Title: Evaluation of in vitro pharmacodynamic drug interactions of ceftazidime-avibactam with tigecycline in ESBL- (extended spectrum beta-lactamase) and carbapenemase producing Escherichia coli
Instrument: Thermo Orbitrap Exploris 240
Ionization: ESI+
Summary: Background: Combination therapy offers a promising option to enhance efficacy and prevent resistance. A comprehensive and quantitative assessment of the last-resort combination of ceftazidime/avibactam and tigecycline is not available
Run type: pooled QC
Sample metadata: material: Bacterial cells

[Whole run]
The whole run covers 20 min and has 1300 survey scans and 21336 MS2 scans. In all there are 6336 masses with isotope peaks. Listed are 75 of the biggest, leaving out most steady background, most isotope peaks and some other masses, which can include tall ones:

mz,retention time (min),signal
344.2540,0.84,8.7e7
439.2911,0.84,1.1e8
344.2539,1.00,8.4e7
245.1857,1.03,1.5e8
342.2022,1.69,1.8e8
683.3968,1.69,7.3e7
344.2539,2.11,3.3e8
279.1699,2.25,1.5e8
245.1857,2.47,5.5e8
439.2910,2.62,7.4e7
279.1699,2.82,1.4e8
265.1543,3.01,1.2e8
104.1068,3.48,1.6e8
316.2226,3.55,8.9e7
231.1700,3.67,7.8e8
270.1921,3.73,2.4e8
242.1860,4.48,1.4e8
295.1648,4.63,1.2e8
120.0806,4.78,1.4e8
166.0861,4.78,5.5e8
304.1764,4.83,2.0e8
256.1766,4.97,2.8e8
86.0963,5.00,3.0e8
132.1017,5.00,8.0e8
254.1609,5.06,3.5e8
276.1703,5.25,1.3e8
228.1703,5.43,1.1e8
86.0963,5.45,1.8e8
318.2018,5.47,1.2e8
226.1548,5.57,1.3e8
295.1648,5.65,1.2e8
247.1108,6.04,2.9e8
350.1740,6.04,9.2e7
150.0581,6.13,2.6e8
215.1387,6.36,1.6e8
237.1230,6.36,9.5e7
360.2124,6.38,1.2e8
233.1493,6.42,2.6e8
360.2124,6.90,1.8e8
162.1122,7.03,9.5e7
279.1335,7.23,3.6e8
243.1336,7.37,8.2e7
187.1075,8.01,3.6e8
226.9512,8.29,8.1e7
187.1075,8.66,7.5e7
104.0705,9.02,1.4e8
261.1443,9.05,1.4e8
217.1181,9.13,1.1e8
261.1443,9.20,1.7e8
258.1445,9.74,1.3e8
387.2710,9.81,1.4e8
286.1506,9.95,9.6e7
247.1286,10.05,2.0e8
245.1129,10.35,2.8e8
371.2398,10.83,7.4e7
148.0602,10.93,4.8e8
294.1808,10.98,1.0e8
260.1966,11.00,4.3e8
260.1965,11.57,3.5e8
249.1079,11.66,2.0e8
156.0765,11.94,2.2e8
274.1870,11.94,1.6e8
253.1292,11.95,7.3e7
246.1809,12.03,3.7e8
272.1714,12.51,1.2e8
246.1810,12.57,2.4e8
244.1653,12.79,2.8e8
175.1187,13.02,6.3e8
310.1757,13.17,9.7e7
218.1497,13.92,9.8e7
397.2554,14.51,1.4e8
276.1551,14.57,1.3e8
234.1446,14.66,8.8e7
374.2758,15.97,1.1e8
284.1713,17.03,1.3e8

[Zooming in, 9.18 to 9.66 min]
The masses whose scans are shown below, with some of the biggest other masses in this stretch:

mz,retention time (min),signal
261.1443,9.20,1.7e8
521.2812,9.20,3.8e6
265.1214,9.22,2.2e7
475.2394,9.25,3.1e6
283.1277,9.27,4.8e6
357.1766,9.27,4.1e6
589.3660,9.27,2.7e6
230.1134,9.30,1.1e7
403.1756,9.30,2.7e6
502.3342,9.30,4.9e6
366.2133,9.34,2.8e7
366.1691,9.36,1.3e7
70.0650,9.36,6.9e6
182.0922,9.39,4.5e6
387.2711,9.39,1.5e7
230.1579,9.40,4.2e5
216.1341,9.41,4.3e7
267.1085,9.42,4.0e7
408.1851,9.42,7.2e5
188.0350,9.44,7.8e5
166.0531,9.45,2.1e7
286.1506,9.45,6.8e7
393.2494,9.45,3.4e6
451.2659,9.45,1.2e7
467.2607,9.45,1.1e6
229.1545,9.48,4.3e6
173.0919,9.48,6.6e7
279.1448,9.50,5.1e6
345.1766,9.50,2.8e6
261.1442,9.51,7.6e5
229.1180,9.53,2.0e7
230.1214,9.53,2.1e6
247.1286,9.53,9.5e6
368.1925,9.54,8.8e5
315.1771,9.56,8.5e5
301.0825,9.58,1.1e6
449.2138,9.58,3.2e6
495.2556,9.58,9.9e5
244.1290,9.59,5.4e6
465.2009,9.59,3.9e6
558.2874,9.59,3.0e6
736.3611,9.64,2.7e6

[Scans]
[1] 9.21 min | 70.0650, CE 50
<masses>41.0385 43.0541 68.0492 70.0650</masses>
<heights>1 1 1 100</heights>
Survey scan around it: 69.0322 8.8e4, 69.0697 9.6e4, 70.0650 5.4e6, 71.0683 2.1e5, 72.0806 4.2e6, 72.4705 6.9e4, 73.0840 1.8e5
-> Composition C4H8N+; not identified further. Possibly formed in the source. Estimated probability 0.99.
Assigned peaks: 70.0650 C4H8N+ precursor | 43.0541 C3H7+ | 41.0385 C3H5+

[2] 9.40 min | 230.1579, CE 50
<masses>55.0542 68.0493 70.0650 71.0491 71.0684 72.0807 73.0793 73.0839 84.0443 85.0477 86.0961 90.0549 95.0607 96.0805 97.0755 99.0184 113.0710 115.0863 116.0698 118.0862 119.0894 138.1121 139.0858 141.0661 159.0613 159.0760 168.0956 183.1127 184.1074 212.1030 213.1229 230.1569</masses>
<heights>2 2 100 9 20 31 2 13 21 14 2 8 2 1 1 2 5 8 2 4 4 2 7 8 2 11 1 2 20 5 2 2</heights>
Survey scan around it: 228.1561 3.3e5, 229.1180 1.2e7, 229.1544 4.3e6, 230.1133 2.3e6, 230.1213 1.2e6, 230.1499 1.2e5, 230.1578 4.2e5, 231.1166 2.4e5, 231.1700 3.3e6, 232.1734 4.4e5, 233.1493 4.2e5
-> Likely formula C11H20N2O3 ([M+H]+, ion C11H21N2O3+). Estimated probability 0.81. Class: Carboxylic acids and derivatives. The selected precursor is its M+1 isotope peak. The spectrum may be mixed.

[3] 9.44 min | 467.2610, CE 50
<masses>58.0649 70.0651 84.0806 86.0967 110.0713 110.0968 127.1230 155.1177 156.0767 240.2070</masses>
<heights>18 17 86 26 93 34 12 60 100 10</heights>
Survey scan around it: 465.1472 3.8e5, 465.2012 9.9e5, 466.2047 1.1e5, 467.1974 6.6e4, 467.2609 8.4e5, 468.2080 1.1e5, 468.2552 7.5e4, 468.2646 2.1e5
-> Tentative formulas, best first: C21H35N6O6+ 0.83. The first would be C21H34N6O6 as [M+H]+. Under C21H35N6O6+: peaks explained: 240.2070 C13H26N3O+, 156.0767 C6H10N3O2+, 155.1177 C8H15N2O+, 127.1230 C7H15N2+, 110.0968 C7H12N+, 110.0713 C5H8N3+, 86.0967 C5H12N+, 84.0806 C5H10N+, 70.0651 C4H8N+, 58.0649 C3H8N+.

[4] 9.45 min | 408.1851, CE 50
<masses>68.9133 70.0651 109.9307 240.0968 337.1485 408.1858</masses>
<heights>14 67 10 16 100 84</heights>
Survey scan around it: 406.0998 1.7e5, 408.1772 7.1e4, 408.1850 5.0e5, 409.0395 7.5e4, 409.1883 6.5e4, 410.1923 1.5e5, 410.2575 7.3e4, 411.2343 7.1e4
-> Tentative composition C16H27N5NaO6+. Estimated probability 0.68.
Possible structures for C16H27N5O6 [M+Na]+ (probability): CC(NC(=O)C1CCCN1C(=O)C(C)NC(=O)C(N)CCC(N)=O)C(=O)O (in silico) 6% | CC(N)C(=O)NC(CCC(N)=O)C(=O)N1CCCC1C(=O)NC(C)C(=O)O (in silico) 4% | none of these 90%
Assigned peaks: 408.1858 C16H27N5NaO6+ precursor | 337.1485 C13H22N4NaO5+ | 70.0651 C4H8N+

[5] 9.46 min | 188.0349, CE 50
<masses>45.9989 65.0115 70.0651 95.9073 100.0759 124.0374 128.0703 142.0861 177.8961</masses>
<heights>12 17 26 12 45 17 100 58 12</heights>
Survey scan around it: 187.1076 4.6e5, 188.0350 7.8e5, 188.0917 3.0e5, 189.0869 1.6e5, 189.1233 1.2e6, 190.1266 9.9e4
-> Composition C5H11NNaO3S+; not identified further. Another ion of the same compound would help confirm this. Much of the strong signal is not assigned to this ion.

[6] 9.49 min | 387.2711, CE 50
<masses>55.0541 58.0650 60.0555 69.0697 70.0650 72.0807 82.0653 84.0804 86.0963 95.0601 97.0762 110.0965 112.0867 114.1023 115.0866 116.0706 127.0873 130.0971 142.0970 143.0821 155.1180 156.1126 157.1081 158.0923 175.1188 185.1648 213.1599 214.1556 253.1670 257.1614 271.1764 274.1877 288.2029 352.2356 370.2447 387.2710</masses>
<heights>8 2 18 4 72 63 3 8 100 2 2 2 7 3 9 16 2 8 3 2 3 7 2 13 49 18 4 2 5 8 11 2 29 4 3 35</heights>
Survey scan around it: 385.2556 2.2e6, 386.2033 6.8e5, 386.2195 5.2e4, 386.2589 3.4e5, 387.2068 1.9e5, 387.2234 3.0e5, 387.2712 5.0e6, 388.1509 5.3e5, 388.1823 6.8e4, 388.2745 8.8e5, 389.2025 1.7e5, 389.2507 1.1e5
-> [M+H]+ of C17H34N6O4; a weak lead is VIR, CCC(C)C(NC(=O)C(N)C(C)C)C(=O)NC(CCCN=C(N)N)C(=O)O or something close to it. Estimated probability 0.52. Class: Polypeptides.
Possible structures for C17H34N6O4 [M+H]+ (probability): VIR, CCC(C)C(NC(=O)C(N)C(C)C)C(=O)NC(CCCN=C(N)N)C(=O)O 18% | valylleucylarginine, CC(C)CC(NC(=O)C(N)C(C)C)C(=O)NC(CCCN=C(N)N)C(=O)O 10% | none of these 72%
Assigned peaks: 387.2710 C17H35N6O4+ precursor | 288.2029 C12H26N5O3+ | 271.1764 C12H23N4O3+ | 257.1614 C11H21N4O3+ | 213.1599 C11H21N2O2+ | 185.1648 C10H21N2O+ | 175.1188 C6H15N4O2+ | 158.0923 C6H12N3O2+ | 156.1126 C7H14N3O+ | 130.0971 C5H12N3O+ | 116.0706 C5H10NO2+ | 115.0866 C5H11N2O+ | 112.0867 C5H10N3+ | 86.0963 C5H12N+ | 84.0804 C5H10N+ | 72.0807 C4H10N+ | 70.0650 C4H8N+ | 55.0541 C4H7+

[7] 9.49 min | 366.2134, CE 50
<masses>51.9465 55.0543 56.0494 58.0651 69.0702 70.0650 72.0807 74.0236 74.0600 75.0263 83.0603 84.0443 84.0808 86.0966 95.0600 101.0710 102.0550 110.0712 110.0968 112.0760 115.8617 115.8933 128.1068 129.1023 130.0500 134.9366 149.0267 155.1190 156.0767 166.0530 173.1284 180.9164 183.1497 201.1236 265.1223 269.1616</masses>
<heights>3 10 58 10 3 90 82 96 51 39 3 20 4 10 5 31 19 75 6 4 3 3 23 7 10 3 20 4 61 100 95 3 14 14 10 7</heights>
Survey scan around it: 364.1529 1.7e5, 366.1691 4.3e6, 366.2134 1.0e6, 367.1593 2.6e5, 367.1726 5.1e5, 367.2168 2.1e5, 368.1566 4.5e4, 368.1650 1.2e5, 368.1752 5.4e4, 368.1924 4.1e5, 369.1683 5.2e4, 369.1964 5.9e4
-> [M+H]+ of C17H27N5O4; a weak lead is CCC(C)C(NC(=O)C1CCCN1)C(=O)NC(Cc1cnc[nH]1)C(=O)O or something close to it. Estimated probability 0.51. The spectrum may be mixed.
Possible structures for C17H27N5O4 [M+H]+ (probability): CCC(C)C(NC(=O)C1CCCN1)C(=O)NC(Cc1cnc[nH]1)C(=O)O 18% | CC(C)CC(NC(=O)C1CCCN1)C(=O)NC(Cc1cnc[nH]1)C(=O)O 8% | none of these 74%
Assigned peaks: 201.1236 C9H17N2O3+ | 183.1497 C10H19N2O+ | 173.1284 C8H17N2O2+ | 166.0530 C11H6N2+• | 156.0767 C6H10N3O2+ | 130.0500 C5H8NO3+ | 129.1023 C6H13N2O+ | 128.1068 C7H14NO+ | 110.0968 C7H12N+ | 110.0712 C5H8N3+ | 102.0550 C4H8NO2+ | 101.0710 C4H9N2O+ | 95.0600 C5H7N2+ | 86.0966 C5H12N+ | 84.0443 C4H6NO+ | 74.0600 C3H8NO+ | 74.0236 C2H4NO2+ | 72.0807 C4H10N+ | 70.0650 C4H8N+ | 58.0651 C3H8N+ | 56.0494 C3H6N+ | 55.0543 C4H7+

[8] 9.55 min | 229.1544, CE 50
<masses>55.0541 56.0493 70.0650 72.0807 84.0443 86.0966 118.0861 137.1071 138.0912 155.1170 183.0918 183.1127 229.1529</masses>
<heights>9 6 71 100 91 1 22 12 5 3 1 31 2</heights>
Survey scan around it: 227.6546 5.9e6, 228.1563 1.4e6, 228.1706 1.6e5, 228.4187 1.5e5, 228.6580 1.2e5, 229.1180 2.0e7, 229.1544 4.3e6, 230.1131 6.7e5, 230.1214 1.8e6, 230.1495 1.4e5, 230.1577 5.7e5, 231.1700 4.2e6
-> Likely formula C11H20N2O3 ([M+H]+, ion C11H21N2O3+). Estimated probability 0.86. Class: Carboxylic acids and derivatives. The spectrum may be mixed.
Assigned peaks: 229.1529 C11H21N2O3+ precursor | 183.1127 C9H15N2O2+ | 138.0912 C8H12NO+ | 137.1071 C8H13N2+ | 118.0861 C5H12NO2+ | 84.0443 C4H6NO+ | 72.0807 C4H10N+ | 70.0650 C4H8N+ | 56.0493 C3H6N+ | 55.0541 C4H7+

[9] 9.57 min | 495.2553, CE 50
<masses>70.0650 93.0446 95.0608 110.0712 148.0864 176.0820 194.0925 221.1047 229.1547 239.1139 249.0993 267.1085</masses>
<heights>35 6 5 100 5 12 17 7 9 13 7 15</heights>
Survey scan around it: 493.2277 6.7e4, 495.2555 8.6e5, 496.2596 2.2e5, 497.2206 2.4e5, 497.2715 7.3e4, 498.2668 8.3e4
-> Composition C22H35N6O7+; not identified further. Estimated probability 1.00. Class: Polypeptides.
Assigned peaks: 267.1085 C11H15N4O4+ | 239.1139 C10H15N4O3+ | 229.1547 C11H21N2O3+ | 194.0925 C9H12N3O2+ | 176.0820 C9H10N3O+ | 148.0864 C8H10N3+ | 110.0712 C5H8N3+ | 95.0608 C5H7N2+ | 93.0446 C5H5N2+ | 70.0650 C4H8N+

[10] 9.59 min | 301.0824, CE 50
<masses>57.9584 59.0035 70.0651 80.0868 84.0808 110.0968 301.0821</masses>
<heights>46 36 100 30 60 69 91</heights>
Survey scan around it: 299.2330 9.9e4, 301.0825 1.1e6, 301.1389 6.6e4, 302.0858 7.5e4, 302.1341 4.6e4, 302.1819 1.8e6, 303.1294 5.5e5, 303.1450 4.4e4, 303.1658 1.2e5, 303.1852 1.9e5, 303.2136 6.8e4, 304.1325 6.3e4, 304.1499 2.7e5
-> Likely formula C10H18N2O5S ([M+Na]+, ion C10H18N2NaO5S+). Estimated probability 0.78. Class: Carboxylic acids and derivatives. This scan alone may not settle the call.
Possible structures for C10H18N2O5S [M+Na]+ (probability): Met-Glu, CSCCC(N)C(=O)NC(CCC(=O)O)C(=O)O 11% | none of these 89%
Assigned peaks: 301.0821 C10H18N2NaO5S+ precursor | 110.0968 C7H12N+ | 84.0808 C5H10N+ | 70.0651 C4H8N+

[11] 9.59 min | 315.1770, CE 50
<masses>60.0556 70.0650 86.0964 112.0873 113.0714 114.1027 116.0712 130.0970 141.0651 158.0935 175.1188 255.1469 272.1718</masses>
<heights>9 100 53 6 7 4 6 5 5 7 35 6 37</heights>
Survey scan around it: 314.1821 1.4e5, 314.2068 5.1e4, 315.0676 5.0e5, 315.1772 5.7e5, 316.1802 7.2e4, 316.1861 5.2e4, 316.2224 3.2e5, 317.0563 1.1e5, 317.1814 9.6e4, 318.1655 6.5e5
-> Likely formula C12H22N6O4 ([M+H]+, ion C12H23N6O4+). Estimated probability 0.99. Class: Polypeptides.
Assigned peaks: 272.1718 C11H22N5O3+ | 175.1188 C6H15N4O2+ | 141.0651 C6H9N2O2+ | 130.0970 C5H12N3O+ | 116.0712 C5H10NO2+ | 114.1027 C5H12N3+ | 113.0714 C5H9N2O+ | 112.0873 C5H10N3+ | 86.0964 C5H12N+ | 70.0650 C4H8N+

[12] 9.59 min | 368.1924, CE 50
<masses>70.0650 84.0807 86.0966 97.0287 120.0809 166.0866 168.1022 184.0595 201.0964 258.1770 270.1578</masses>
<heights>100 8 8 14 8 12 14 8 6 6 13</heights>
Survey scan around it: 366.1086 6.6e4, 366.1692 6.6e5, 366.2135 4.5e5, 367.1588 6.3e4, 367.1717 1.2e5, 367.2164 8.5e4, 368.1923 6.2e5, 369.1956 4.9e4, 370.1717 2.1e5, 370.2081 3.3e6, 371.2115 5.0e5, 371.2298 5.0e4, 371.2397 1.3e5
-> Likely formula C16H25N5O5 ([M+H]+, ion C16H26N5O5+). Estimated probability 0.85.
Assigned peaks: 270.1578 C13H22N2O4+• | 184.0595 C8H10NO4+ | 168.1022 C9H14NO2+ | 166.0866 C9H12NO2+ | 120.0809 C8H10N+ | 97.0287 C5H5O2+ | 86.0966 C5H12N+ | 84.0807 C5H10N+ | 70.0650 C4H8N+

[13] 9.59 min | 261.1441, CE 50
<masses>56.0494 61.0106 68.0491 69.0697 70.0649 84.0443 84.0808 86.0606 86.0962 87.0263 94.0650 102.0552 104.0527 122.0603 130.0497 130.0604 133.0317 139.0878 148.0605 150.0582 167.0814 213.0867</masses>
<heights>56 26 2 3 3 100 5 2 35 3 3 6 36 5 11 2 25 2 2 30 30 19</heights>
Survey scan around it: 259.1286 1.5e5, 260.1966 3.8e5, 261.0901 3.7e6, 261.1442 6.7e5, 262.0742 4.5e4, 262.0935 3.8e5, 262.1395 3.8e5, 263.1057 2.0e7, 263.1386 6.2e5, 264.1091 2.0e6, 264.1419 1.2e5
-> [M+H]+ of C11H20N2O5; a weak lead is gamma-Glutamylleucine, CC(C)CC(NC(=O)CCC(N)C(=O)O)C(=O)O or something close to it. Estimated probability 0.56. Class: Carboxylic acids and derivatives. This scan alone may not settle the call. The spectrum may be mixed.
Assigned peaks: 213.0867 C9H13N2O4+ | 167.0814 C8H11N2O2+ | 130.0497 C5H8NO3+ | 122.0603 C7H8NO+ | 102.0552 C4H8NO2+ | 86.0962 C5H12N+ | 84.0808 C5H10N+ | 84.0443 C4H6NO+ | 56.0494 C3H6N+

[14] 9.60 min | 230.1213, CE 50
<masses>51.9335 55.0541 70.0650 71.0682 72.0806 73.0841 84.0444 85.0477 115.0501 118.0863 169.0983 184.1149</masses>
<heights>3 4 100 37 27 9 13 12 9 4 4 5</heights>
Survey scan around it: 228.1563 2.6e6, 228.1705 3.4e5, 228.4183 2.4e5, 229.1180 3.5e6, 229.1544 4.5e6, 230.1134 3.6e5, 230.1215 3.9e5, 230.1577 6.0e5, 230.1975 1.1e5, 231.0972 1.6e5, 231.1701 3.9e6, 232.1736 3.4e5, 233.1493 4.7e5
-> Likely formula C10H16N2O4 ([M+H]+, ion C10H17N2O4+). Estimated probability 0.90. Class: Carboxylic acids and derivatives. The selected precursor is its M+1 isotope peak. The spectrum may be mixed.

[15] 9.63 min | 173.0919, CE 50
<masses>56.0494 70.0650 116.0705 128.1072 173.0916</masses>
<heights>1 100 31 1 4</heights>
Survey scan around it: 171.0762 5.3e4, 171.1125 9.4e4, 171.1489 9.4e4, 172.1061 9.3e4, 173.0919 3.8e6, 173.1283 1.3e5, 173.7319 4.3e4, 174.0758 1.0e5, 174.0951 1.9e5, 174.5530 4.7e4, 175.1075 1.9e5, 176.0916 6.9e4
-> [M+H]+ of C7H12N2O3: Glycyl-L-proline, NCC(=O)N1CCCC1C(=O)O, or an isomer much like it. Estimated probability 0.95. Class: Carboxylic acids and derivatives.
Assigned peaks: 173.0916 C7H13N2O3+ precursor | 116.0705 C5H10NO2+ | 70.0650 C4H8N+

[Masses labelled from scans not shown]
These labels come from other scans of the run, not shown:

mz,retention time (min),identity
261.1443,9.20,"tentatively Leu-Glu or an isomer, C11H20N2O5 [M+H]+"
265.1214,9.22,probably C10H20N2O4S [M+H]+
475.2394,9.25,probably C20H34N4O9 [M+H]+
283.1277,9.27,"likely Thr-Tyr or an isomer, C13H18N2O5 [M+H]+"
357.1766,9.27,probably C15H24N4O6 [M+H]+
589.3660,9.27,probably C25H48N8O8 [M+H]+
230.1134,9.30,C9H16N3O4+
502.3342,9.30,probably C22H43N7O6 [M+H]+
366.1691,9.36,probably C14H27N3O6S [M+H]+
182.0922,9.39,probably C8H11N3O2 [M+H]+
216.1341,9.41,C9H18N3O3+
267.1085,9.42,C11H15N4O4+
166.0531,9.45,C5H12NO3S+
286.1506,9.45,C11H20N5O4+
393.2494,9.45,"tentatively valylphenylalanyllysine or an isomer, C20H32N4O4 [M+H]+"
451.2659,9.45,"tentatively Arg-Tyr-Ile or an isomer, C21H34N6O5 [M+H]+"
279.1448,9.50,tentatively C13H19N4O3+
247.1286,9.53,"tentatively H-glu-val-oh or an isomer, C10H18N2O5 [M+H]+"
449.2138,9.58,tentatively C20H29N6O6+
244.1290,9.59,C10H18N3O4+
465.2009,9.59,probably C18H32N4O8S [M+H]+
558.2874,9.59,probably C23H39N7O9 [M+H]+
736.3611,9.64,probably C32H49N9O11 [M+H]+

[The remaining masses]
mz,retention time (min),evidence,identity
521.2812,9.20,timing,probably [2M+H]+ of the molecule that gives 261.1443 (tentatively Leu-Glu or an isomer)
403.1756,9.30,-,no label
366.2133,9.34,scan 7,"tentatively CCC(C)C(NC(=O)C1CCCN1)C(=O)NC(Cc1cnc[nH]1)C(=O)O or an isomer, C17H27N5O4 [M+H]+ (the spectrum may be mixed)"
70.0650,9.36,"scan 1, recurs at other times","C4H8N+ (perhaps background, or a peak's tail)"
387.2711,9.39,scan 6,"tentatively VIR or an isomer, C17H34N6O4 [M+H]+"
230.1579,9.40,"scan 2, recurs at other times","perhaps an isotope peak of C11H21N2O3+ (perhaps background, or a peak's tail)"
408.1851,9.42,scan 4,tentatively C16H27N5NaO6+
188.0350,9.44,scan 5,probably C5H11NNaO3S+ (the spectrum may be mixed)
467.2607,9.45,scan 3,no label
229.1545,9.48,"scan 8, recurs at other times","probably C11H20N2O3 [M+H]+ (the spectrum may be mixed) (perhaps background, or a peak's tail)"
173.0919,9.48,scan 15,"Glycyl-L-proline or an isomer, C7H12N2O3 [M+H]+"
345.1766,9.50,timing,probably [2M+H]+ of the molecule that gives 173.0919 (Glycyl-L-proline or an isomer)
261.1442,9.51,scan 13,"tentatively gamma-Glutamylleucine or an isomer, C11H20N2O5 [M+H]+ (the spectrum may be mixed)"
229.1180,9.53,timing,probably [M+H-H2O]+ of the molecule that gives 247.1286 (tentatively H-glu-val-oh or an isomer)
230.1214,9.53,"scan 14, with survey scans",probably an isotope peak of 229.1180
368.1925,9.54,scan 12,probably C16H25N5O5 [M+H]+
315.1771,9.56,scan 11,probably C12H22N6O4 [M+H]+
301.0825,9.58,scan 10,probably C10H18N2O5S [M+Na]+
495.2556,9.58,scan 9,C22H35N6O7+

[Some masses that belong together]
- At 9.20 min, 2 masses probably come from one molecule, tentatively Leu-Glu or an isomer (C11H20N2O5): 261.1443 [M+H]+ and 521.2812 [2M+H]+.
- At 9.48 min, 2 masses probably come from one molecule, Glycyl-L-proline or an isomer (C7H12N2O3): 173.0919 [M+H]+ and 345.1766 [2M+H]+.
- At 9.53 min, 2 masses probably come from one molecule, tentatively H-glu-val-oh or an isomer (C10H18N2O5): 247.1286 [M+H]+ and 229.1180 [M+H-H2O]+.